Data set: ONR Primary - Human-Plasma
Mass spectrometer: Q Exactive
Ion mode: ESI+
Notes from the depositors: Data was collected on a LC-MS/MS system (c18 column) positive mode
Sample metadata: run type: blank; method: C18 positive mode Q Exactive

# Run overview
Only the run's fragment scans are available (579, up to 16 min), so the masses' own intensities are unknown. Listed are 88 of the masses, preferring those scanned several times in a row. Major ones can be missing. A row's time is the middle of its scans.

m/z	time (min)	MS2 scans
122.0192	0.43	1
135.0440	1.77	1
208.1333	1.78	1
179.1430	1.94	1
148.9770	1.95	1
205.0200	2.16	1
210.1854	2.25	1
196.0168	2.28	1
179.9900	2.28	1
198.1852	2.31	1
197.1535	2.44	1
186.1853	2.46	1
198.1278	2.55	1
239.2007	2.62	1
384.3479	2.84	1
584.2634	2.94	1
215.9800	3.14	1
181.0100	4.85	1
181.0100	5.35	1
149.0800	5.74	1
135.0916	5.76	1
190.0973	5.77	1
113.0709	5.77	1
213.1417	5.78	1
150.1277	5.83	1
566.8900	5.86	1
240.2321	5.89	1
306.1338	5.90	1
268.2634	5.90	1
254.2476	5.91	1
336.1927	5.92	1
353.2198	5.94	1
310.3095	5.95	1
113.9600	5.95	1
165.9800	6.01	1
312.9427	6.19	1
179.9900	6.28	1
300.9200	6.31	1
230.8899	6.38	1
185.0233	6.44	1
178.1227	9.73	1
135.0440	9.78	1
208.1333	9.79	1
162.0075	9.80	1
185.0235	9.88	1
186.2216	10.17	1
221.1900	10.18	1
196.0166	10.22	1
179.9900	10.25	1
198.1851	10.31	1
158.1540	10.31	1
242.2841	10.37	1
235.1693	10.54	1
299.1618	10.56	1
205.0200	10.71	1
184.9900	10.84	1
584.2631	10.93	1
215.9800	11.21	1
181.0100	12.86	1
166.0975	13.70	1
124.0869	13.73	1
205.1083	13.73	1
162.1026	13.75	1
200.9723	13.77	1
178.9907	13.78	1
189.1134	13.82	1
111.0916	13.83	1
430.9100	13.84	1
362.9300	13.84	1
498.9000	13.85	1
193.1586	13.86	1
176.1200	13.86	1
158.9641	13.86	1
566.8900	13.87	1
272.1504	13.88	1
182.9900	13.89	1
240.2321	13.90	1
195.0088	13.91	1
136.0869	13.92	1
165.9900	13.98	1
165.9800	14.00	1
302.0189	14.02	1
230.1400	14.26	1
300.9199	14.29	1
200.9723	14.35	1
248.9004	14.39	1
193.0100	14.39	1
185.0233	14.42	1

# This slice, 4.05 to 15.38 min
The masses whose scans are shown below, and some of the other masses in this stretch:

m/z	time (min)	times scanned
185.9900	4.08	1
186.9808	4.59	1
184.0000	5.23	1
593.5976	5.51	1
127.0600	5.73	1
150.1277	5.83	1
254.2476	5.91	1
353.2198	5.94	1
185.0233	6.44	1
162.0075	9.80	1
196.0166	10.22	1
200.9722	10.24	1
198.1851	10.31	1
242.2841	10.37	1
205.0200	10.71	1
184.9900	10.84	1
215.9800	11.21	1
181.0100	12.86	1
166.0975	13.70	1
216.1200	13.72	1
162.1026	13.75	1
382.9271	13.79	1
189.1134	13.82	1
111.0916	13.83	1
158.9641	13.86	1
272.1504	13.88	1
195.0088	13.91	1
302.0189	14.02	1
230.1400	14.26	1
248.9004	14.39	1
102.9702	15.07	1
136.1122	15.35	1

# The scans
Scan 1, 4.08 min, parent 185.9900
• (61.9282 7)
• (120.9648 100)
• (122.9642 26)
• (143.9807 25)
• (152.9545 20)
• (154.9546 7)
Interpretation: Likely inorganic or metal-containing ion. (p = 0.80)

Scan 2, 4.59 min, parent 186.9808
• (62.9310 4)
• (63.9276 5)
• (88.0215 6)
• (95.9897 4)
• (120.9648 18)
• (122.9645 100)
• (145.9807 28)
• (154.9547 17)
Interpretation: Likely inorganic or metal-containing ion. (p = 0.80)

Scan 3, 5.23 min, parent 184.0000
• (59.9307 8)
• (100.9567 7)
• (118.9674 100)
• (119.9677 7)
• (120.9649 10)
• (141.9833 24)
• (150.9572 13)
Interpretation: Likely inorganic or metal-containing ion. (p = 0.80)

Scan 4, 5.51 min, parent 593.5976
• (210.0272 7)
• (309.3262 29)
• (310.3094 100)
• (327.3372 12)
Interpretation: Tentatively CCCCCCCCCCCCCCCCCC(=O)NCCNC(=O)CCCCCCCCCCCCCCCCC or a related isomer (C38H76N2O2, [M+H]+). (p = 0.52).
Peaks:
309.3262 C20H41N2+
310.3094 C20H40NO+
327.3372 C20H43N2O+
Candidates for C38H76N2O2 [M+H]+, with the chance of each:
CCCCCCCCCCCCCCCCCC(=O)NCCNC(=O)CCCCCCCCCCCCCCCCC 44%
other 56%

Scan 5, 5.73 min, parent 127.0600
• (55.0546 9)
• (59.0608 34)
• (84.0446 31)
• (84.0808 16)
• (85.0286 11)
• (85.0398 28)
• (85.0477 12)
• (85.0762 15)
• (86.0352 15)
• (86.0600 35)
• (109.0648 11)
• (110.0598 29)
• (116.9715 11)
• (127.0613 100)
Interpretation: Composition C4H7N4O+; not identified further.

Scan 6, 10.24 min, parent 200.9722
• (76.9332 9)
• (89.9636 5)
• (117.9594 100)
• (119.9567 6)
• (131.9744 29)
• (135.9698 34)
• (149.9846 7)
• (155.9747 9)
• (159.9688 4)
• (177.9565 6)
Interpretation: Likely inorganic or metal-containing ion. (p = 0.80)

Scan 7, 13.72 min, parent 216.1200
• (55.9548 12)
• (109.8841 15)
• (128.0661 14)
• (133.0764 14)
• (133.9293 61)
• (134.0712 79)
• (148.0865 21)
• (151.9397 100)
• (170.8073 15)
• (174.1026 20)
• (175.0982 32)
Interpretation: No confident formula. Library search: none.

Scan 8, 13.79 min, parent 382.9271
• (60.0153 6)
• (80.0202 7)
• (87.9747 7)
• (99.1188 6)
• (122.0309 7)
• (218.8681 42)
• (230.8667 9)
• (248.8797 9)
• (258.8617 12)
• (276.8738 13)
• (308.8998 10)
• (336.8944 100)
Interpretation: Likely inorganic or metal-containing ion. (p = 0.80)

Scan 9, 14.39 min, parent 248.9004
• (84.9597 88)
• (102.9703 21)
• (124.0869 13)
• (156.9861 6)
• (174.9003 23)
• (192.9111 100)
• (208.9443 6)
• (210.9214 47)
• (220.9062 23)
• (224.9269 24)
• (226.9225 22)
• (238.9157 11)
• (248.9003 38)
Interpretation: Likely inorganic or metal-containing ion. (p = 0.80)

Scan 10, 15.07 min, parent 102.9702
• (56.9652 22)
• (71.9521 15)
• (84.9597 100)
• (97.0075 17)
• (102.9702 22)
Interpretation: Likely inorganic or metal-containing ion. (p = 0.80)

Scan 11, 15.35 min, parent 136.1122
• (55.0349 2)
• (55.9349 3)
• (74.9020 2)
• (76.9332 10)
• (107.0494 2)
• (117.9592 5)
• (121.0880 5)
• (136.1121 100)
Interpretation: Composition C9H14N+; not identified further.

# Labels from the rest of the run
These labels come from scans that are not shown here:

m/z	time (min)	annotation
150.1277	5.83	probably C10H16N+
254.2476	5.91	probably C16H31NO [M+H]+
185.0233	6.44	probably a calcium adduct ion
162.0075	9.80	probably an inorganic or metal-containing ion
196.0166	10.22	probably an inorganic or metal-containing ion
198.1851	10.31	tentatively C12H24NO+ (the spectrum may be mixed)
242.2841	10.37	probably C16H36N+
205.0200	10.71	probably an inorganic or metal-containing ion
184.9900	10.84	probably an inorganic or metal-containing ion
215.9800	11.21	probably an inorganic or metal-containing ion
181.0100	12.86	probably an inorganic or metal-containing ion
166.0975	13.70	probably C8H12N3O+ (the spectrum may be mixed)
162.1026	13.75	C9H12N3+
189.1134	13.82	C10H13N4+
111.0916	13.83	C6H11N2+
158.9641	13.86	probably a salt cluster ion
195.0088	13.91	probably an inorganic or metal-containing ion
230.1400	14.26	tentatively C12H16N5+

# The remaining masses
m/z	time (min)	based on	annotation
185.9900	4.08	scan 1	probably an inorganic or metal-containing ion
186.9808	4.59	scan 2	probably an inorganic or metal-containing ion
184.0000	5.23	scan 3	probably an inorganic or metal-containing ion
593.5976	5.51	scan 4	tentatively CCCCCCCCCCCCCCCCCC(=O)NCCNC(=O)CCCCCCCCCCCCCCCCC or an isomer, C38H76N2O2 [M+H]+, usually a lab contaminant
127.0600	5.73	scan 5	probably C4H7N4O+
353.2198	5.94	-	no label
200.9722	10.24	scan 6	probably an inorganic or metal-containing ion
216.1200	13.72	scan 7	no label
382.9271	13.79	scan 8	probably an inorganic or metal-containing ion
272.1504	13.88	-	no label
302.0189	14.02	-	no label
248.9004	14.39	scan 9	probably an inorganic or metal-containing ion
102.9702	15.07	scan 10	probably an inorganic or metal-containing ion
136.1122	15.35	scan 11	probably C9H14N+